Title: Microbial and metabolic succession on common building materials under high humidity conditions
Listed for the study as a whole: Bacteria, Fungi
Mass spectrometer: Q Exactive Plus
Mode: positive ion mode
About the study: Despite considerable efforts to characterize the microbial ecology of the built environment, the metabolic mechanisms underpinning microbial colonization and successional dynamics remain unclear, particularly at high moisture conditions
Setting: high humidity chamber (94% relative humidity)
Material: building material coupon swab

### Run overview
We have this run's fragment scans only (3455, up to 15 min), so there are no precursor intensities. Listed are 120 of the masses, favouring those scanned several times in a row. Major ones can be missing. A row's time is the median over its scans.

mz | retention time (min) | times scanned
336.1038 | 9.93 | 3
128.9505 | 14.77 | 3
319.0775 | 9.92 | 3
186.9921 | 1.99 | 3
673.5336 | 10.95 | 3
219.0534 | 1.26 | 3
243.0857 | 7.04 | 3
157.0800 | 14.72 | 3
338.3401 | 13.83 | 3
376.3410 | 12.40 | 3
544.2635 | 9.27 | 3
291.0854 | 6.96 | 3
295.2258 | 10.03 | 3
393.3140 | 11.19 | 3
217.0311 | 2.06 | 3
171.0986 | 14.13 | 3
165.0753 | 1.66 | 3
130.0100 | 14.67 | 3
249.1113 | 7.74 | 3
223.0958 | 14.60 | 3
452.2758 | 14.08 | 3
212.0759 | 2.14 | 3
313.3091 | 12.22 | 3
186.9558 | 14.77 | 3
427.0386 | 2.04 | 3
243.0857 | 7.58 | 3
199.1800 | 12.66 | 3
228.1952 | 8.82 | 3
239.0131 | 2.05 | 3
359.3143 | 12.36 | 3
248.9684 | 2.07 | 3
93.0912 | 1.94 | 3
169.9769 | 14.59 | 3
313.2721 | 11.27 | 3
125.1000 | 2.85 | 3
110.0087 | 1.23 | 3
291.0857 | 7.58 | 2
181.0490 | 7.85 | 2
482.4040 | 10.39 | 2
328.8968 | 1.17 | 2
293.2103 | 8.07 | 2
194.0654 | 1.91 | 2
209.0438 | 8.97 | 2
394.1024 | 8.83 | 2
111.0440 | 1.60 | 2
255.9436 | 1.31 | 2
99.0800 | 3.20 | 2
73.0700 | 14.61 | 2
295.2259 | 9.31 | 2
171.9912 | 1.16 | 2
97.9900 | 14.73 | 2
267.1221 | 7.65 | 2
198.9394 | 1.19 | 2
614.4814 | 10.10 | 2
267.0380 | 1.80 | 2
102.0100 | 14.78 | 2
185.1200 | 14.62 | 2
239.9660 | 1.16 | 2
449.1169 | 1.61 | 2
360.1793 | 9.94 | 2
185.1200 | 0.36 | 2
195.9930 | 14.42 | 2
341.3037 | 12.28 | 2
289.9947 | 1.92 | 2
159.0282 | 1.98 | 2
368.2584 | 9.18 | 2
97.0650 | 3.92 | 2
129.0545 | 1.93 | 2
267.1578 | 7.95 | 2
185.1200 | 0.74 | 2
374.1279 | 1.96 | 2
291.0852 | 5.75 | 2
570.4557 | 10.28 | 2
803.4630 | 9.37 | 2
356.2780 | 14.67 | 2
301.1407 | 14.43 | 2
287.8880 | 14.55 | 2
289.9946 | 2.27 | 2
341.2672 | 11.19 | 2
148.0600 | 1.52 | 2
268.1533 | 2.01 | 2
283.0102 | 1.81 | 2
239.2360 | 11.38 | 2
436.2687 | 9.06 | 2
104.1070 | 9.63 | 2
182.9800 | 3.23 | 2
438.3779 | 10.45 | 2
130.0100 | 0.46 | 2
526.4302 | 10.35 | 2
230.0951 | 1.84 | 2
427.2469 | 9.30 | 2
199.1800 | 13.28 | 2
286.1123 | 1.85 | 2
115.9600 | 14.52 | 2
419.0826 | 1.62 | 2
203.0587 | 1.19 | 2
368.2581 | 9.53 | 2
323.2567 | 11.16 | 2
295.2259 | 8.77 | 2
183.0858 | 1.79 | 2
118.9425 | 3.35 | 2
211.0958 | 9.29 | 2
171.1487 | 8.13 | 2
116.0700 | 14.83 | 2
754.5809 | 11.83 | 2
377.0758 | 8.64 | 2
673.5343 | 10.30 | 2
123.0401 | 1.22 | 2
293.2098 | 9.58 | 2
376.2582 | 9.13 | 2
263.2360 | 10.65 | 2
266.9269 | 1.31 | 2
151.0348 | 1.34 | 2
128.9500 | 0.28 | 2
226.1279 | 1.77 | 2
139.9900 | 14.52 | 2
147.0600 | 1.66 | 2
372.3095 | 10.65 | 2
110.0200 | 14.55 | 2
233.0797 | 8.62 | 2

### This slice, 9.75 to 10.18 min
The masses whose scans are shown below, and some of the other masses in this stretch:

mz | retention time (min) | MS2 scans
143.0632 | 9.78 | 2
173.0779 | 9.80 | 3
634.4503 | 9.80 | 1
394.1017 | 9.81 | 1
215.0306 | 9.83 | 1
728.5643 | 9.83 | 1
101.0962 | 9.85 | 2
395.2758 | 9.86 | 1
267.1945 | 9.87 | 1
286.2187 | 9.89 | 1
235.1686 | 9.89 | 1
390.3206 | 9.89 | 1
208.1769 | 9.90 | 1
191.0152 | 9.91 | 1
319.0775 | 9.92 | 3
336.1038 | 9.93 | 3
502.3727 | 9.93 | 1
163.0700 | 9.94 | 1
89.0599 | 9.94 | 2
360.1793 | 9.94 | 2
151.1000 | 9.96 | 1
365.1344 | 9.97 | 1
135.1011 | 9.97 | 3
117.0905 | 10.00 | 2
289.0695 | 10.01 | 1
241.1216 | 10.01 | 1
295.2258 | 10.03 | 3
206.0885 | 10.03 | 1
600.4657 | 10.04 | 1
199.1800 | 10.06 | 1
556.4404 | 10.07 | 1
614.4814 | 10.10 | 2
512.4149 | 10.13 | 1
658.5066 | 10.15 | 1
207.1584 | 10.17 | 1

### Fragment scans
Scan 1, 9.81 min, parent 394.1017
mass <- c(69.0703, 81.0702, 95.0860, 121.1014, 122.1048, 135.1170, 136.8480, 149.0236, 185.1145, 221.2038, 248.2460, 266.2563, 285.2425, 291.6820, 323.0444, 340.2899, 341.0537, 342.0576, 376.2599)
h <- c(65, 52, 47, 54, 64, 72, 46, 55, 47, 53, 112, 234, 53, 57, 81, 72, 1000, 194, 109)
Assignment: Low-mass fragments fit 135.1170 C10H15+, 121.1014 C9H13+, 81.0702 C6H9+, 69.0703 C5H9+.

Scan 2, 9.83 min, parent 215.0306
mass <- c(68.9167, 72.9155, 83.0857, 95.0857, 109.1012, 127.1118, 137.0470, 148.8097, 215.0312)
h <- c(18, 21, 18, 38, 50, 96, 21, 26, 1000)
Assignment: No confident match or formula.

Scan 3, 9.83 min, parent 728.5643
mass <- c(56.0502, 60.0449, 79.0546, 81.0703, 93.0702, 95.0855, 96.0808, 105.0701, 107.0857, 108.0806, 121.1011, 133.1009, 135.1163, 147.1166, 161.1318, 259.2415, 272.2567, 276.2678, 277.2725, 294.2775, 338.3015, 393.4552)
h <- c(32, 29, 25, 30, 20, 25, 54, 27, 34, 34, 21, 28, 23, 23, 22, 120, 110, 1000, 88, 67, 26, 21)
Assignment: [M+H]+ of HexCer 35:2;O3, C41H77NO9.
Peaks: 96.0808 C6H10N+; 259.2415 C19H31+; 276.2678 C19H34N+

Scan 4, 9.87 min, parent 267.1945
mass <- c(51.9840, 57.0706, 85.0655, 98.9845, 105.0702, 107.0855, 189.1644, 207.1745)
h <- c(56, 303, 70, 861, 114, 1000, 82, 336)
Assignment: Likely formula C16H26O3 ([M+H]+, ion C16H27O3+).
Peaks: 57.0706 C4H9+; 85.0655 C5H9O+ (loss of C11H18O2); 105.0702 C8H9+ (loss of C8H18O3); 107.0855 C8H11+ (loss of C8H16O3); 189.1644 C14H21+ (loss of C2H6O3); 207.1745 C14H23O+ (loss of C2H4O2)
Chance of each structure for C16H26O3 [M+H]+: Juvabione, COC(=O)C1=CCC(C(C)CC(=O)CC(C)C)CC1 0.23; not listed 0.77

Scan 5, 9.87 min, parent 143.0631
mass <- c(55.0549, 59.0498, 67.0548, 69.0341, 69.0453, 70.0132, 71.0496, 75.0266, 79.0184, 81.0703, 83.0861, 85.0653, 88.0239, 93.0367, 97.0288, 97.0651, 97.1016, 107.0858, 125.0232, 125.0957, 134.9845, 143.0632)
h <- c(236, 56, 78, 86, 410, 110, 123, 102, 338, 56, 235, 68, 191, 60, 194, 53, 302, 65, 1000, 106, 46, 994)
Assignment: Tentative composition C6H11N2S+. This spectrum alone may not be enough to confirm it.

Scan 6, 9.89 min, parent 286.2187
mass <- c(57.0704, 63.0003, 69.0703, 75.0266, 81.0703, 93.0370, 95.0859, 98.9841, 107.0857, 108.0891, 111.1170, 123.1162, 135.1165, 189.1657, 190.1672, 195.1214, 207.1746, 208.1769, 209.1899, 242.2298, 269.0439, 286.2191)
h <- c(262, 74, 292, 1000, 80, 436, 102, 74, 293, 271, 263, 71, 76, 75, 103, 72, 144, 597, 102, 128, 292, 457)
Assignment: Neutral losses: CO2 to 242.2298. Low-mass fragments fit 123.1162 C9H15+, 111.1170 C8H15+, 95.0859 C7H11+, 81.0703 C6H9+, 69.0703 C5H9+, 57.0704 C4H9+.

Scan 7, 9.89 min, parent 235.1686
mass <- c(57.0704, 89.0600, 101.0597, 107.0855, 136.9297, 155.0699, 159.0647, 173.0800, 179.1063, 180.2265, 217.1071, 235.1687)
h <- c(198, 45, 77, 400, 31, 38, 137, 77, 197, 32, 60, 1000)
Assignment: Likely formula C15H22O2 ([M+H]+, ion C15H23O2+). Likely class: Benzene and substituted derivatives.
Peaks: 57.0704 C4H9+ (loss of C11H14O2); 101.0597 C5H9O2+ (loss of C10H14); 107.0855 C8H11+ (loss of C7H12O2); 179.1063 C11H15O2+ (loss of C4H8); 235.1687 C15H23O2+ (precursor)
Chance of each structure for C15H22O2 [M+H]+: 3,5-Ditert-butyl-4-hydroxybenzaldehyde, CC(C)(C)c1cc(C=O)cc(C(C)(C)C)c1O 0.31; 3,5-Di-tert-butylsalicylaldehyde, CC(C)(C)c1cc(C=O)c(O)c(C(C)(C)C)c1 0.07; not listed 0.62

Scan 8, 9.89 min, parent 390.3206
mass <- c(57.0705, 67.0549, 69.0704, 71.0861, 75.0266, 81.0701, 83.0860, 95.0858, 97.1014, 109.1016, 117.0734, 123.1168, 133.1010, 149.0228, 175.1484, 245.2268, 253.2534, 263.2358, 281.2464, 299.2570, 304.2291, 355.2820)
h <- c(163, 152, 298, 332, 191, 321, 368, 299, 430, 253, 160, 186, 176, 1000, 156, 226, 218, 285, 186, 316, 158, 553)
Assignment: Likely formula C21H40O5 ([M+NH4]+, ion C21H44NO5+).
Peaks: 57.0705 C4H9+; 67.0549 C5H7+; 69.0704 C5H9+; 71.0861 C5H11+; 81.0701 C6H9+; 83.0860 C6H11+; 95.0858 C7H11+; 97.1014 C7H13+; 109.1016 C8H13+; 123.1168 C9H15+; 133.1010 C10H13+; 175.1484 C13H19+; 245.2268 C18H29+; 253.2534 C17H33O+ (loss of C4H11NO4); 263.2358 C18H31O+; 281.2464 C18H33O2+; 299.2570 C18H35O3+ (loss of C3H9NO2)

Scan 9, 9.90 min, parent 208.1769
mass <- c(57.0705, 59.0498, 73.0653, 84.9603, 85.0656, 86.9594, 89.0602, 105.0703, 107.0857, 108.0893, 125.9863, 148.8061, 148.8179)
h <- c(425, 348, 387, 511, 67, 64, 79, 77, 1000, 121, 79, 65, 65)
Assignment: The ion is C14H23O+. The selected precursor is its M+1 isotope peak.

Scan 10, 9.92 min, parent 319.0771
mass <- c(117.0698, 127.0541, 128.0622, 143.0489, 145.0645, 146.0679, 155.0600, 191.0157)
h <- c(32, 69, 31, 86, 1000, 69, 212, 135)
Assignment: Likely formula C20H14O2S ([M+H]+, ion C20H15O2S+). Likely class: Naphthalenes.
Peaks: 127.0541 C10H7+ (loss of C10H8O2S); 143.0489 C10H7O+ (loss of C10H8OS); 145.0645 C10H9O+ (loss of C10H6OS); 191.0157 C10H7O2S+ (loss of C10H8)
Chance of each structure for C20H14O2S [M+H]+: 2-naphthalen-2-ylsulfonylnaphthalene, O=S(=O)(c1ccc2ccccc2c1)c1ccc2ccccc2c1 0.18; 1-naphthalen-1-ylsulfonylnaphthalene, O=S(=O)(c1cccc2ccccc12)c1cccc2ccccc12 0.15; 2-naphthalen-1-ylsulfonylnaphthalene, O=S(=O)(c1ccc2ccccc2c1)c1cccc2ccccc12 0.10; not listed 0.57

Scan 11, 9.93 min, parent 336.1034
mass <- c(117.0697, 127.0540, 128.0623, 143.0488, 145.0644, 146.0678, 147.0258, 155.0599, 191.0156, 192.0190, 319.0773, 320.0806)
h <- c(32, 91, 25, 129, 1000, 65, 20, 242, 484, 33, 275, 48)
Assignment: Comes out with scan 10, and the two masses fit one molecule, C20H14O2S, as [M+H]+ there and [M+NH4]+ here. The ion is then C20H18NO2S+.
Peaks: 127.0540 C10H7+; 143.0488 C10H7O+ (loss of C10H11NOS); 145.0644 C10H9O+ (loss of C10H9NOS); 191.0156 C10H7O2S+ (loss of C10H11N); 319.0773 C20H15O2S+ (loss of NH3)
Chance of each structure for C20H14O2S [M+NH4]+: 1-naphthalen-1-ylsulfonylnaphthalene, O=S(=O)(c1cccc2ccccc12)c1cccc2ccccc12 0.21; 2-naphthalen-2-ylsulfonylnaphthalene, O=S(=O)(c1ccc2ccccc2c1)c1ccc2ccccc2c1 0.11; 2-naphthalen-1-ylsulfonylnaphthalene, O=S(=O)(c1ccc2ccccc2c1)c1cccc2ccccc12 0.06; not listed 0.62

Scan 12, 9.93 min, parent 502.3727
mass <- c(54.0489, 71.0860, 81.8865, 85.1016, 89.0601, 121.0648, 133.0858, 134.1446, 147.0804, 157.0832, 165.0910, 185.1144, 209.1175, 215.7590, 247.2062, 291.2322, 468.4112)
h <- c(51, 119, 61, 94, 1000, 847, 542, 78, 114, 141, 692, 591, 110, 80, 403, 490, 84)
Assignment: [M+NH4]+ of C27H48O7; a weak lead is CCCCCCCCCc1ccc(OCCOCCOCCOCCOCCOCCO)cc1 or something close to it. Likely class: Phenol ethers.
Peaks: 71.0860 C5H11+; 85.1016 C6H13+; 121.0648 C8H9O+; 147.0804 C10H11O+; 165.0910 C10H13O2+; 209.1175 C12H17O3+; 247.2062 C17H27O+
Chance of each structure for C27H48O7 [M+NH4]+: CCCCCCCCCc1ccc(OCCOCCOCCOCCOCCOCCO)cc1 0.41; CCCCCCC(C)(C)c1ccc(OCCOCCOCCOCCOCCOCCO)cc1 0.15; CCCCCCCCCc1ccccc1OCCOCCOCCOCCOCCOCCO 0.05; not listed 0.39

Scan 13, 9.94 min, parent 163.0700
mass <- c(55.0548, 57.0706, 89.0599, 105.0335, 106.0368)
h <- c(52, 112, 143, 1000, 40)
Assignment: Low-mass fragments fit 89.0599 C4H9O2+.

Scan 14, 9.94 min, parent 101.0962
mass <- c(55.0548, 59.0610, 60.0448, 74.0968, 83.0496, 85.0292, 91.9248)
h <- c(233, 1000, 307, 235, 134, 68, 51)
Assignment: Tentative composition C6H13O+. A better scan would help confirm this. Some main peaks are unassigned, so the spectrum may be mixed.

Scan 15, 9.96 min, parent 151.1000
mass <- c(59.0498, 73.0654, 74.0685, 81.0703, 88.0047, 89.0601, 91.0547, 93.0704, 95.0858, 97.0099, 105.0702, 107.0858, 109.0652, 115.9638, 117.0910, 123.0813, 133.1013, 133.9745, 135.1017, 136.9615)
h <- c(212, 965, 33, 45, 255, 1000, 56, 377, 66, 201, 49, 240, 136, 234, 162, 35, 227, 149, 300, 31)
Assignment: Low-mass fragments fit 109.0652 C7H9O+, 107.0858 C8H11+, 95.0858 C7H11+, 93.0704 C7H9+, 91.0547 C7H7+.

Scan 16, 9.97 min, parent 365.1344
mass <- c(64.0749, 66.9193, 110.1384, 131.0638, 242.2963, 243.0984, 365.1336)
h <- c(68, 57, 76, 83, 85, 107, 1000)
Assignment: Tentative composition C20H22NaO5+. A better scan would help confirm this.

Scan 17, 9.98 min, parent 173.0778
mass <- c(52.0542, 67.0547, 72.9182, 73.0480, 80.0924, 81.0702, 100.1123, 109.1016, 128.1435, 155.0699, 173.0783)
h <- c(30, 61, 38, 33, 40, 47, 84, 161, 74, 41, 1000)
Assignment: Tentative composition C6H14NaO4+.

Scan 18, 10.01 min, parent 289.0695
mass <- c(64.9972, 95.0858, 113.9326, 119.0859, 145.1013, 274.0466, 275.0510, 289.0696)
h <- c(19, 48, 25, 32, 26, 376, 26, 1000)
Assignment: Likely formula C15H12O6 ([M+H]+, ion C15H13O6+). Likely class: Benzopyrans.
Peaks: 274.0466 C14H10O6+•; 289.0696 C15H13O6+ (precursor)

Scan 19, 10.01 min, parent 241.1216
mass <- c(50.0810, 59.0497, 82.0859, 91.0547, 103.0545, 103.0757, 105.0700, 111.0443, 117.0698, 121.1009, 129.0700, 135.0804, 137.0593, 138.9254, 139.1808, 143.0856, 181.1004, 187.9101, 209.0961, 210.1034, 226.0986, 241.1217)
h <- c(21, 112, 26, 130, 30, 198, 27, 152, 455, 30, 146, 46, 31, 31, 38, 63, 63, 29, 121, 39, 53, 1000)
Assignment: The ion is C16H17O2+.
Peaks: 59.0497 C3H7O+ (loss of C13H10O); 91.0547 C7H7+ (loss of C9H10O2); 103.0545 C8H7+ (loss of C8H10O2); 103.0757 C5H11O2+ (loss of C11H6); 105.0700 C8H9+ (loss of C8H8O2); 111.0443 C6H7O2+ (loss of C10H10); 117.0698 C9H9+ (loss of C7H8O2); 121.1009 C9H13+ (loss of C7H4O2); 129.0700 C10H9+ (loss of C6H8O2); 135.0804 C9H11O+ (loss of C7H6O); 137.0593 C8H9O2+ (loss of C8H8); 143.0856 C11H11+ (loss of C5H6O2); 181.1004 C14H13+ (loss of C2H4O2); 209.0961 C15H13O+ (loss of CH4O); 226.0986 C15H14O2+•; 241.1217 C16H17O2+ (precursor)

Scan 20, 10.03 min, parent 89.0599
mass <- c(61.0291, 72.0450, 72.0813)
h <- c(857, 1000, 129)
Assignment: The ion is C4H9O2+. A better scan would help confirm this. Some main peaks are unassigned, so the spectrum may be mixed.

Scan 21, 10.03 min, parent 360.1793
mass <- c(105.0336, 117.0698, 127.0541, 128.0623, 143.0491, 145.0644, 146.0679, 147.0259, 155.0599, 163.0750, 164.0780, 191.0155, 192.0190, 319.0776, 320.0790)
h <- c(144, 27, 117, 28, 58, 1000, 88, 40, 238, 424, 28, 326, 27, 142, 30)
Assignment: Likely formula C20H22O5 ([M+NH4]+, ion C20H26NO5+).
Peaks: 105.0336 C7H5O+; 127.0541 C10H7+; 143.0491 C10H7O+; 145.0644 C10H9O+; 163.0750 C10H11O2+ (loss of C10H15NO3)

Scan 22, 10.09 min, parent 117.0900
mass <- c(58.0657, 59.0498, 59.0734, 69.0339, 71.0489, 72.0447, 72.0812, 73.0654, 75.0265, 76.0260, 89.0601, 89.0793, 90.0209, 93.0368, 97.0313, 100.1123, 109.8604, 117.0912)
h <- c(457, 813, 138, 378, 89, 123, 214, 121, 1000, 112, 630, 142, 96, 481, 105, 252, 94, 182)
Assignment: The ion is C6H13O2+. Some main peaks are unassigned, so the spectrum may be mixed.

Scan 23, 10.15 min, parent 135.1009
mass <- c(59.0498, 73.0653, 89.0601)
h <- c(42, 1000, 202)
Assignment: Likely 2-(2-Ethoxyethoxy)ethanol, CCOCCOCCO (C6H14O3, [M+H]+). Likely class: Organooxygen compounds.
Peaks: 59.0498 C3H7O+ (loss of C3H8O2); 73.0653 C4H9O+ (*CCOCC); 89.0601 C4H9O2+ (loss of C2H6O)
Chance of each structure for C6H14O3 [M+H]+: 2-(2-Ethoxyethoxy)ethanol, CCOCCOCCO 0.80; not listed 0.20

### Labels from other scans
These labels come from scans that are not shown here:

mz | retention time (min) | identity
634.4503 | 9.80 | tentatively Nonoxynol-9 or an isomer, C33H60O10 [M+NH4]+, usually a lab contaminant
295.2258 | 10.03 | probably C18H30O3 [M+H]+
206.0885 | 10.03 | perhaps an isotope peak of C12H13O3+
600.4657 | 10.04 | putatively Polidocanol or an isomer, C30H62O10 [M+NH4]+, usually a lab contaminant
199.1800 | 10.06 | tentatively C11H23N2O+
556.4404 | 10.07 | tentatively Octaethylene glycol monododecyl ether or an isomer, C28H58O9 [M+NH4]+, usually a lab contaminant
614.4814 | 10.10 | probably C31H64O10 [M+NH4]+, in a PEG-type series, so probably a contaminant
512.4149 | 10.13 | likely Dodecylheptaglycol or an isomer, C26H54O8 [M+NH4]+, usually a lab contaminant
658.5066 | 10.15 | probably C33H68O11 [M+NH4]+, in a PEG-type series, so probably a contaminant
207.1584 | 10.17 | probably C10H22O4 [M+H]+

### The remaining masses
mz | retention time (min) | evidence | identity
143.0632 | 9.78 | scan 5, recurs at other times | tentatively C6H11N2S+ (perhaps background, or a peak's tail)
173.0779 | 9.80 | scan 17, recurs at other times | tentatively C6H14NaO4+ (perhaps background, or a peak's tail)
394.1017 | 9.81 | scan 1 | unknown
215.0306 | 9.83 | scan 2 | unknown
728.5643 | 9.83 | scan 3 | HexCer 35:2;O3, C41H77NO9 [M+H]+
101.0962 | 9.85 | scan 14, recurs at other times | tentatively C6H13O+ (the spectrum may be mixed) (perhaps background, or a peak's tail)
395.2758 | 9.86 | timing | probably [M+Na]+ of the molecule that gives 390.3206 (C21H40O5)
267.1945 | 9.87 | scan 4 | probably C16H26O3 [M+H]+
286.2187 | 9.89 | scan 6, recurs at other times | unknown (perhaps background, or a peak's tail)
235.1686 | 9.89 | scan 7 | probably C15H22O2 [M+H]+
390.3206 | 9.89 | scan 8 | probably C21H40O5 [M+NH4]+
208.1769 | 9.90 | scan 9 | perhaps an isotope peak of C14H23O+
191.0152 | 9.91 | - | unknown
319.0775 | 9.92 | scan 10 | probably C20H14O2S [M+H]+
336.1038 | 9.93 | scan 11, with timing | probably [M+NH4]+ of the molecule that gives 319.0775 (C20H14O2S)
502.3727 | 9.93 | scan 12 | tentatively CCCCCCCCCc1ccc(OCCOCCOCCOCCOCCOCCO)cc1 or an isomer, C27H48O7 [M+NH4]+, usually a lab contaminant
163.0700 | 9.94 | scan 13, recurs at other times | unknown (perhaps background, or a peak's tail)
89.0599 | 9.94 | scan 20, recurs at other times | probably C4H9O2+ (the spectrum may be mixed) (perhaps background, or a peak's tail)
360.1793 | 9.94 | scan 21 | probably C20H22O5 [M+NH4]+
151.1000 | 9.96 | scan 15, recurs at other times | unknown (perhaps background, or a peak's tail)
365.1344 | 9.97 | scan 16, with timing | probably [M+Na]+ of the molecule that gives 360.1793 (C20H22O5)
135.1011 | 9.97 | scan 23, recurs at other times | likely 2-(2-Ethoxyethoxy)ethanol, C6H14O3 [M+H]+, usually a lab contaminant (perhaps background, or a peak's tail)
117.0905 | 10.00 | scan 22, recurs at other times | probably C6H13O2+ (the spectrum may be mixed) (perhaps background, or a peak's tail)
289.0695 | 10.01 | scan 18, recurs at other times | probably C15H12O6 [M+H]+ (perhaps background, or a peak's tail)
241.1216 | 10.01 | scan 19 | C16H17O2+

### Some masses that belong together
- At 9.89 min, 2 masses probably come from one molecule, C21H40O5: 390.3206 [M+NH4]+ and 395.2758 [M+Na]+.
- At 9.92 min, 2 masses probably come from one molecule, C20H14O2S: 319.0775 [M+H]+ and 336.1038 [M+NH4]+.
- At 9.94 min, 2 masses probably come from one molecule, C20H22O5: 360.1793 [M+NH4]+ and 365.1344 [M+Na]+.